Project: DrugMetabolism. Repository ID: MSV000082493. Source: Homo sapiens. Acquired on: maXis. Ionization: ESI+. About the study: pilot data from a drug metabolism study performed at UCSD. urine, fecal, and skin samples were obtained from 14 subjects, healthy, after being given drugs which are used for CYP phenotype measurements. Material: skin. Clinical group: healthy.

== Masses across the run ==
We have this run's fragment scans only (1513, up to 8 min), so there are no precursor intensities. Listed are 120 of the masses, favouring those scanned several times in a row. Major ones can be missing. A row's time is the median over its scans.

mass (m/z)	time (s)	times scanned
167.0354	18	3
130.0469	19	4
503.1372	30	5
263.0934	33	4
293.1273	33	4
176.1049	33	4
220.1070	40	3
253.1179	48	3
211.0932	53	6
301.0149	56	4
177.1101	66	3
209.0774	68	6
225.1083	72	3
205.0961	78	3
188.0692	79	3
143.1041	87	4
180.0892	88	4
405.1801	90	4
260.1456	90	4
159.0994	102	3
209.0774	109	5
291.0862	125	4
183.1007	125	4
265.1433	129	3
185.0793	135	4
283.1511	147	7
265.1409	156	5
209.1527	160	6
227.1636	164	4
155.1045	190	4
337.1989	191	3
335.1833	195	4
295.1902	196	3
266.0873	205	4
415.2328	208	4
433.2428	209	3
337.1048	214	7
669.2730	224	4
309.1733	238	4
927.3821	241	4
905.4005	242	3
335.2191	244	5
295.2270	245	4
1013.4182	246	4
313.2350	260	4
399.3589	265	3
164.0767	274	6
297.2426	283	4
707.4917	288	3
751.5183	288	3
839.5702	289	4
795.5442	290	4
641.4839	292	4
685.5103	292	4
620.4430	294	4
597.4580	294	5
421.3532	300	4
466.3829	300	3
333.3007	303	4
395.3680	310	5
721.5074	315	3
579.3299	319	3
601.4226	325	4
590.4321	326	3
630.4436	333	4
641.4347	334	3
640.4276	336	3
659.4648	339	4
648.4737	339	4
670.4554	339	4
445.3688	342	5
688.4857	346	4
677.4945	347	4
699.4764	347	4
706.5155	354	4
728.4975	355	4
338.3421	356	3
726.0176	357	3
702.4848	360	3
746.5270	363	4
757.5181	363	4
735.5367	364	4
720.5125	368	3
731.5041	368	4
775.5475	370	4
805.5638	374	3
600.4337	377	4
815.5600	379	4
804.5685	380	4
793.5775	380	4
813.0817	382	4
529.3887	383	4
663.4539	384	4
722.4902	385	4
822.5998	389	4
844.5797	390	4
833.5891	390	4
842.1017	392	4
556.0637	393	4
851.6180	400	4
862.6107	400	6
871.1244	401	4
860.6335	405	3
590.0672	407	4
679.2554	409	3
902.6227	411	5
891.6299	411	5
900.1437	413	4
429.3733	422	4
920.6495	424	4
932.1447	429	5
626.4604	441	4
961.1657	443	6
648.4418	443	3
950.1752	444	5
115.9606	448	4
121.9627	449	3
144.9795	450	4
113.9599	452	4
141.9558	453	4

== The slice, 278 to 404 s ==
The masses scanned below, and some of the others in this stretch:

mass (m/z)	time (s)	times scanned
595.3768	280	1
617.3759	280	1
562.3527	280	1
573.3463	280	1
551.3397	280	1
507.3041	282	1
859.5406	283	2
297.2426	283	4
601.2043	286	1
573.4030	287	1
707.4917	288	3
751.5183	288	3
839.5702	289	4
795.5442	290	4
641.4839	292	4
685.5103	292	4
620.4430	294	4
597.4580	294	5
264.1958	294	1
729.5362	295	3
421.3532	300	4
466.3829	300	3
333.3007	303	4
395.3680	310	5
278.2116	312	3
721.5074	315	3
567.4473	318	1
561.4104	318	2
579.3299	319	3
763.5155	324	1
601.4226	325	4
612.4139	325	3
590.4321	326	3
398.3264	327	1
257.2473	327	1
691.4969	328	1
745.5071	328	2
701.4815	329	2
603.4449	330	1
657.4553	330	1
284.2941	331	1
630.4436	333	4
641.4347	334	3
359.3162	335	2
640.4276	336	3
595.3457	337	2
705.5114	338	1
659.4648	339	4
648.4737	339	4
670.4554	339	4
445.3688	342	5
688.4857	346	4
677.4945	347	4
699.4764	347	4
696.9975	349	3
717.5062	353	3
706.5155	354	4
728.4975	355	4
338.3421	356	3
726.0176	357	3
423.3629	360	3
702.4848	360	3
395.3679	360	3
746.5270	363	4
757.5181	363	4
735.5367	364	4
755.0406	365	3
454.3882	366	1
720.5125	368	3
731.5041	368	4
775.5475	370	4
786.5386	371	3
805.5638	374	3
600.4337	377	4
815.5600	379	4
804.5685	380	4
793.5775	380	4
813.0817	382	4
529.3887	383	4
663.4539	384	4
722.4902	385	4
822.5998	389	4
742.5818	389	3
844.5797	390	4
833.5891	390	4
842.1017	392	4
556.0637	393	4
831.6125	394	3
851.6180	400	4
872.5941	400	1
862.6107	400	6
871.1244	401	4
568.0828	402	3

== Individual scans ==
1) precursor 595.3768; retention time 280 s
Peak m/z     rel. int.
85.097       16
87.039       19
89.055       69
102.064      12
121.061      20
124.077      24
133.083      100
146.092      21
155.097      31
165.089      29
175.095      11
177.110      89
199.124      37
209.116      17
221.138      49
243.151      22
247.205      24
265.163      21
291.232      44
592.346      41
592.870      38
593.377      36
C31H56NaO9+; most likely C31H56O9 as [M+Na]+. No structure assigned.

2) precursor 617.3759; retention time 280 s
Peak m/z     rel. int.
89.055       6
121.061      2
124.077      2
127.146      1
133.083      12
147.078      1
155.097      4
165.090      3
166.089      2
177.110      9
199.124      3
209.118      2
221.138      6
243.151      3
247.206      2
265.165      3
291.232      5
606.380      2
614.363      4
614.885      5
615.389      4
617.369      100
Tentative composition C28H57O14+. This scan alone may not settle the call.

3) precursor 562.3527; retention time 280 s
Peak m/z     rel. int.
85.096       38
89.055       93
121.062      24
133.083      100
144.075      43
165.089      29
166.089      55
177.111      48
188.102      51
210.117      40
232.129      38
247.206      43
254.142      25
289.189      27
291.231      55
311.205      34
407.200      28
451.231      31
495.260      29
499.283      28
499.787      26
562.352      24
By mass alone: 144.075 C5H10N3O2+.

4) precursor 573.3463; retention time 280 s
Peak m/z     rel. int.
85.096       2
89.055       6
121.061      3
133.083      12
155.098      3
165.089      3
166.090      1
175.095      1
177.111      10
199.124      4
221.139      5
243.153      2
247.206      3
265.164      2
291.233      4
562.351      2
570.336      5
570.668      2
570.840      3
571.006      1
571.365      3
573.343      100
Unknown.

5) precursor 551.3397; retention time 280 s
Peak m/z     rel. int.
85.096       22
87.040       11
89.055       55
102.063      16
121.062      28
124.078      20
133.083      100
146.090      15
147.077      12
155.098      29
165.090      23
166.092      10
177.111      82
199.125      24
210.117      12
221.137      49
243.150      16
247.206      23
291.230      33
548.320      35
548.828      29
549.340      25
By mass alone: 146.090 C5H12N3O2+.

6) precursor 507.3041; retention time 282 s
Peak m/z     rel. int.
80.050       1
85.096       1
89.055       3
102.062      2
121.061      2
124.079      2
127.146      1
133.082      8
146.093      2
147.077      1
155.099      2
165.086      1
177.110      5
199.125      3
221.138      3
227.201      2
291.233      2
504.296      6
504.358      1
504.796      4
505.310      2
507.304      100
By mass alone: 127.146 C9H19+, 80.050 C5H6N+.

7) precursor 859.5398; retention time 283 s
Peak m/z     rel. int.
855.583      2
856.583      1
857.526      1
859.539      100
Tentative composition C43H80NaO15+. This scan alone may not settle the call.

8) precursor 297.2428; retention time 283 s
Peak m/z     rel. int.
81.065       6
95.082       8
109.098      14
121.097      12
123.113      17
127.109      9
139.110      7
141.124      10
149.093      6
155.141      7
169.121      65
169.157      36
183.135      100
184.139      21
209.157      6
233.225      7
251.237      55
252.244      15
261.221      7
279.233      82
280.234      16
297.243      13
C18H33O3+; most likely C18H32O3 as [M+H]+. No structure assigned. Confidence 0.87.
Annotated peaks: 297.243: C18H33O3+ precursor | 279.233: C18H31O2+ (H2O lost) | 261.221: C18H29O+ (2 H2O lost) | 251.237: C17H31O+ (CH2O2 lost) | 233.225: C17H29+ (CH2O2 + H2O lost) | 183.135: C11H19O2+ | 169.157: C11H21O+ | 169.121: C10H17O2+ | 155.141: C10H19O+ | 139.110: C9H15O+

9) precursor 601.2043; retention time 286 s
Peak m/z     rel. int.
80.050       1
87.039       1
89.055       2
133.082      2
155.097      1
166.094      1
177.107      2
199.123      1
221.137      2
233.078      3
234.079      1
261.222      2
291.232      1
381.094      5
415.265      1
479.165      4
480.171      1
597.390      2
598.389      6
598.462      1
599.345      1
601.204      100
Tentative composition C25H38NaO15+. This spectrum alone may not be enough to confirm it.

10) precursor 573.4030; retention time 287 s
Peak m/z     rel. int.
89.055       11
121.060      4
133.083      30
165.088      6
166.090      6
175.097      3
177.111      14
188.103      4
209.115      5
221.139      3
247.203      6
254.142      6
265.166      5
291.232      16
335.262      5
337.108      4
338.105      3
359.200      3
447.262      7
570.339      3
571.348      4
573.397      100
Tentative composition C31H57O9+. This scan alone may not settle the call.

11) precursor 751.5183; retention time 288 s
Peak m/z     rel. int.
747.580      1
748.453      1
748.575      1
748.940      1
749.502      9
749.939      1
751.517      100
Composition C37H76NaO13+; not identified further. Another ion of the same compound would help confirm this.

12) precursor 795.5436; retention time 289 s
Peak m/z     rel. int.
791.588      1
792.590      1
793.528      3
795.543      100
Tentative composition C39H80NaO14+. Another ion of the same compound would help confirm this.

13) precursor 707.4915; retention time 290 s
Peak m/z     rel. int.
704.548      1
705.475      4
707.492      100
Composition C35H72NaO12+; not identified further. Another ion of the same compound would help confirm this.

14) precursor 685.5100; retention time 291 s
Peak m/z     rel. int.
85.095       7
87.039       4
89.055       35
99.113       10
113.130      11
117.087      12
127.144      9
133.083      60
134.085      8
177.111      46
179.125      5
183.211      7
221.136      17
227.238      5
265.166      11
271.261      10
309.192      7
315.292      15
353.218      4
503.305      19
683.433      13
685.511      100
Tentative composition C35H73O12+. This scan alone may not settle the call.

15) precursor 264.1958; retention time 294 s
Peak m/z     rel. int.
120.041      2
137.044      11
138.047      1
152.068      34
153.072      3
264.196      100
C16H26NO2+; most likely C16H25NO2 as [M+H]+. No structure assigned. Confidence 0.99. Likely class: Benzene and substituted derivatives.
Annotated peaks: 264.196: C16H26NO2+ precursor | 152.068: C8H10NO2+

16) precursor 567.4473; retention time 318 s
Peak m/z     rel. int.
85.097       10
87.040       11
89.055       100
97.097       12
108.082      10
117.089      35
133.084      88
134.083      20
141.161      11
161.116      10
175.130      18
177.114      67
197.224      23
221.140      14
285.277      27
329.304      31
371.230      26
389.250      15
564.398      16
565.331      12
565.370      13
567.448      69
Composition C30H63O9+; not identified further. This scan alone may not settle the call.

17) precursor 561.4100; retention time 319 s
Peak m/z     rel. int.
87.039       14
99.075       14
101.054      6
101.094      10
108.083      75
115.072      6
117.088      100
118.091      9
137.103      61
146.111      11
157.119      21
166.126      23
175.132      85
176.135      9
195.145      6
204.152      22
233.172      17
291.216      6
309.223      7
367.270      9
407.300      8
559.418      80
Tentative composition C34H57O6+. This scan alone may not settle the call. Some main peaks are unassigned, so the spectrum may be mixed.

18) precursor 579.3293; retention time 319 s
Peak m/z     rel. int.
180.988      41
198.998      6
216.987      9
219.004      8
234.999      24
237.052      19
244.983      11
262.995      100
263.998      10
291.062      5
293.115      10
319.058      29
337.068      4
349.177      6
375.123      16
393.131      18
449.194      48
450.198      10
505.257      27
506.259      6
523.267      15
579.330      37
Tentative composition C28H52O10P+. Another ion of the same compound would help confirm this. Confidence 0.65.
Annotated peaks: 579.330: C28H52O10P+ precursor | 523.267: C24H44O10P+ (C4H8 lost) | 505.257: C24H42O9P+ (C4H10O lost) | 449.194: C20H34O9P+ | 393.131: C16H26O9P+ | 349.177: C16H30O6P+ | 337.068: C12H18O9P+ | 244.983: C8H6O7P+ | 219.004: C7H8O6P+ | 216.987: C7H6O6P+ | 198.998: C4H8O7P+ | 180.988: C4H6O6P+

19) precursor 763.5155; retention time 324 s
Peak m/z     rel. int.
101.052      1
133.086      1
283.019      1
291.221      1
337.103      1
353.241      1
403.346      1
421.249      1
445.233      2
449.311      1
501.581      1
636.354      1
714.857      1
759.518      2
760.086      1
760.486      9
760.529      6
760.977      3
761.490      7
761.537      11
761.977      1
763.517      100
Tentative composition C42H77NaO8P+. Another ion of the same compound would help confirm this.

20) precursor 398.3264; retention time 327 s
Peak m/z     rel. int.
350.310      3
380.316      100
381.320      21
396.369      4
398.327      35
Tentative composition C23H44NO4+. This scan alone may not settle the call. Confidence 0.80.
Annotated peaks: 398.327: C23H44NO4+ precursor | 380.316: C23H42NO3+ (H2O lost)

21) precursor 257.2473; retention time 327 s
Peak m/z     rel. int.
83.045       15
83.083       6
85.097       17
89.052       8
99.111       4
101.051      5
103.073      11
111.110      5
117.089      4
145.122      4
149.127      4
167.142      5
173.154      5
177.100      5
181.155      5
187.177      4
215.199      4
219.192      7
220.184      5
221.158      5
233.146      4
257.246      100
Tentative composition C16H33O2+.

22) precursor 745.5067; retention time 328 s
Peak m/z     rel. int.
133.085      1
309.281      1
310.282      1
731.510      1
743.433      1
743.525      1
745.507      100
Tentative composition C38H74NaO12+. Confidence 0.61.
Annotated peaks: 745.507: C38H74NaO12+ precursor | 309.281: C20H37O2+ | 133.085: C6H13O3+
Structure candidates for C38H74O12 [M+Na]+, most likely first: CCCCCCCCC=CCCCCCCCC(=O)OCCOCCOCCOCCOCCOCCOCCOCCOCCOCCO (in silico), p=0.13 | none of these, p=0.87

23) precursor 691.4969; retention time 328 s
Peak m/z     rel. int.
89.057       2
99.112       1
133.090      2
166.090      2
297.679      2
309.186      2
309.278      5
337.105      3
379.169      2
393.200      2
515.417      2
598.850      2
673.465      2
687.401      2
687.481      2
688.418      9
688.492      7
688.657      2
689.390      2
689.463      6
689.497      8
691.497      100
Tentative composition C35H72NaO11+. Another ion of the same compound would help confirm this.

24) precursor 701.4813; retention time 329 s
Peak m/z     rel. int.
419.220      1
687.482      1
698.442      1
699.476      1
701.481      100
Tentative composition C36H70NaO11+. This scan alone may not settle the call.

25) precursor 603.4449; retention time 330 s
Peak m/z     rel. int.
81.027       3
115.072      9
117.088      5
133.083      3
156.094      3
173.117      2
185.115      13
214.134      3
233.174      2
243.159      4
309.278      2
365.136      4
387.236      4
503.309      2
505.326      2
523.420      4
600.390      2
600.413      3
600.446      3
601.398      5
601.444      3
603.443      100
Composition C31H64NaO9+; not identified further. Another ion of the same compound would help confirm this.

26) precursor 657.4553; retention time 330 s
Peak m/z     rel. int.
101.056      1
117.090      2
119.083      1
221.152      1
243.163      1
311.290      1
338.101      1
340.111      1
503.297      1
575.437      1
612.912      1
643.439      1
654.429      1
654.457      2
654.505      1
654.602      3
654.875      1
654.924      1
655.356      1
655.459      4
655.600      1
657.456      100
Tentative composition C34H66NaO10+. This spectrum alone may not be enough to confirm it.

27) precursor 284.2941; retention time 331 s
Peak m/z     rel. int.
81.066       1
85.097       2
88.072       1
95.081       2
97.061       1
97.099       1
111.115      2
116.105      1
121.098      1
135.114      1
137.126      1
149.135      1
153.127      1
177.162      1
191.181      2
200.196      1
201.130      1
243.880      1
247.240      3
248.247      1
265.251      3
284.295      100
Tentative composition C18H38NO+.

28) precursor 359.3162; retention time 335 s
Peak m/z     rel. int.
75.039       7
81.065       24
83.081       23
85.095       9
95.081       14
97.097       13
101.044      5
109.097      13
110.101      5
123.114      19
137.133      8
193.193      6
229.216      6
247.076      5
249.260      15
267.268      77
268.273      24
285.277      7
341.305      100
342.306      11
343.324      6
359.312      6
C21H43O4+; most likely C21H42O4 as [M+H]+. No structure assigned. This scan alone may not settle the call. Confidence 0.87.
Annotated peaks: 359.312: C21H43O4+ precursor | 341.305: C21H41O3+ (H2O lost) | 285.277: C18H37O2+ (C3H6O2 lost) | 267.268: C18H35O+ (C3H8O3 lost) | 229.216: C14H29O2+ | 193.193: C14H25+ | 137.133: C10H17+

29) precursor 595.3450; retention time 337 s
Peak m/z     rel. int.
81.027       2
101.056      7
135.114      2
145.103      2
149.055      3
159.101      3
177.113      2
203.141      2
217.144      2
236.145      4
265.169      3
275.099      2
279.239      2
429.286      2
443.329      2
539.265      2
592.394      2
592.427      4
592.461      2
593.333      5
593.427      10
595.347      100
Tentative composition C30H52NaO10+. Another ion of the same compound would help confirm this.

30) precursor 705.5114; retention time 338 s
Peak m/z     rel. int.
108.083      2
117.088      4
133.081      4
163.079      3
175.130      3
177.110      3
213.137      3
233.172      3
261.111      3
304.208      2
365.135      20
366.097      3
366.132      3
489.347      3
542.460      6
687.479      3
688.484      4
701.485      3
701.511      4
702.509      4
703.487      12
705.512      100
Tentative composition C36H74NaO11+. Another ion of the same compound would help confirm this.

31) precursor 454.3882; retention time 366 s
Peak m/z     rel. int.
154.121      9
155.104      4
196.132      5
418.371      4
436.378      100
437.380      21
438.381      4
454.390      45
Composition C27H52NO4+; not identified further. Confidence 1.00.
Annotated peaks: 454.390: C27H52NO4+ precursor | 436.378: C27H50NO3+ (H2O lost) | 418.371: C27H48NO2+ (2 H2O lost) | 196.132: C11H18NO2+ | 154.121: C9H16NO+

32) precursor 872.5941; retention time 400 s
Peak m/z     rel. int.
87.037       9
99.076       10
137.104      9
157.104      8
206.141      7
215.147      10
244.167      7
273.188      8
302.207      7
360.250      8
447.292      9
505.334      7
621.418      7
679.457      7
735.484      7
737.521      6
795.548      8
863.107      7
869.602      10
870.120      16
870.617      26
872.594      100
No confident match or formula.

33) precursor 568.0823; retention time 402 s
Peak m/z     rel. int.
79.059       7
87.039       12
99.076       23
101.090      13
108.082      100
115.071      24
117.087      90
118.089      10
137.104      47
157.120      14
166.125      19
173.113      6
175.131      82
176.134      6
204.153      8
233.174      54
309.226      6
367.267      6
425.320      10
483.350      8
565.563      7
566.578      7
Level 4: C20H20BrF2N9O4 | [M+H]+.

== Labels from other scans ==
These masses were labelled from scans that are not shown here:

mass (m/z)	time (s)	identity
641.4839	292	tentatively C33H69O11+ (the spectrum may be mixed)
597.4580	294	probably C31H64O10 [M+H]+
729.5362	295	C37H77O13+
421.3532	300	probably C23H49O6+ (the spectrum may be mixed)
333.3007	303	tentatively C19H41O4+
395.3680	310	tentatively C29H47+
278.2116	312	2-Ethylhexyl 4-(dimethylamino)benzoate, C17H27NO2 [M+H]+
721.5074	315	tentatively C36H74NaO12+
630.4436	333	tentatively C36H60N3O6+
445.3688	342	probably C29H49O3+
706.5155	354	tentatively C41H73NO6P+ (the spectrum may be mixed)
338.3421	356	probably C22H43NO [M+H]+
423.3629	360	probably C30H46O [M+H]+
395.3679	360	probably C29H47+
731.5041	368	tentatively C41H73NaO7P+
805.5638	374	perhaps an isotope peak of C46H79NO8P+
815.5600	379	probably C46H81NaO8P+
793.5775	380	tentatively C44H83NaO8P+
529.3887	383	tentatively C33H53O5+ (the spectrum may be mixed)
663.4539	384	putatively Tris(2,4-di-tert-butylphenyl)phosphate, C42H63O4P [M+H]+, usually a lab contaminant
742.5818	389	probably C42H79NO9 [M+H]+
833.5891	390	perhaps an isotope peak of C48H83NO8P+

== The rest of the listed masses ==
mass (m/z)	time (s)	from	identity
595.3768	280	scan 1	probably C31H56O9 [M+Na]+, in a PEG-type series, so probably a contaminant
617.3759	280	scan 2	tentatively C28H57O14+, in a PEG-type series, so probably a contaminant
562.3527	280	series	probably an ethoxylated polymer, in a series 44.026 Da apart in neutral mass
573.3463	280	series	probably an ethoxylated polymer, in a series 44.026 Da apart in neutral mass
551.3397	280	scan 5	unlabelled
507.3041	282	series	probably an ethoxylated polymer, in a series 44.026 Da apart in neutral mass
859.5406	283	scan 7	tentatively C43H80NaO15+, in a PEG-type series, so probably a contaminant
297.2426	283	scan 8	probably C18H32O3 [M+H]+
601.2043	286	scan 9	tentatively C25H38NaO15+
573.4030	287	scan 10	tentatively C31H57O9+
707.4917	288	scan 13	probably C35H72NaO12+
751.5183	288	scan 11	probably C37H76NaO13+
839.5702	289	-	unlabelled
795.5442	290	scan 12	tentatively C39H80NaO14+
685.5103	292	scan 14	tentatively C35H73O12+
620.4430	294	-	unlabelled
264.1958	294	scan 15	probably C16H25NO2 [M+H]+
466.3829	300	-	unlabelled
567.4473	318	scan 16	probably C30H63O9+
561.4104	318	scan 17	tentatively C34H57O6+ (the spectrum may be mixed)
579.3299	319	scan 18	tentatively C28H52O10P+
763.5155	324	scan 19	tentatively C42H77NaO8P+
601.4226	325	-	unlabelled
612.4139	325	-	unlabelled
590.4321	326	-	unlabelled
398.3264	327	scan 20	tentatively C23H44NO4+
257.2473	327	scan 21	tentatively C16H33O2+
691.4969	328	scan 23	tentatively C35H72NaO11+
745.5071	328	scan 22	tentatively C38H74NaO12+
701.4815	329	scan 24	tentatively C36H70NaO11+
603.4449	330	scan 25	probably C31H64NaO9+
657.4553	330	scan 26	tentatively C34H66NaO10+
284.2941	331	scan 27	tentatively C18H38NO+
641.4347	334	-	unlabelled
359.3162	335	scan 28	probably C21H42O4 [M+H]+
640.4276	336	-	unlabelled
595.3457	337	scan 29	tentatively C30H52NaO10+
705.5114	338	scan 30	tentatively C36H74NaO11+
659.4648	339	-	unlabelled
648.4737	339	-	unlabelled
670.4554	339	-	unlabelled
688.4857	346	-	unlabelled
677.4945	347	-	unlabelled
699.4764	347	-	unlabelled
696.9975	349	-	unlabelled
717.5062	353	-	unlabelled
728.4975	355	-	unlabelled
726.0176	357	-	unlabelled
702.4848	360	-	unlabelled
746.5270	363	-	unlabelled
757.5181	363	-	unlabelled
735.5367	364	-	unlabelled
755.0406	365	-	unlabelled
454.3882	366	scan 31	C27H52NO4+
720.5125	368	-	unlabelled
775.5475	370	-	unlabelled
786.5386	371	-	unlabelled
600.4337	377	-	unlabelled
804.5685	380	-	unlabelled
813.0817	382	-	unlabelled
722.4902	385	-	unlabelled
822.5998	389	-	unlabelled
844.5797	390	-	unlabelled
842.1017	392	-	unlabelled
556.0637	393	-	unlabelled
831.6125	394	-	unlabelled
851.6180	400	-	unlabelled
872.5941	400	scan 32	unlabelled
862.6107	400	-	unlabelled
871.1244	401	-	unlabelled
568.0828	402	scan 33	probably C20H20BrF2N9O4 [M+H]+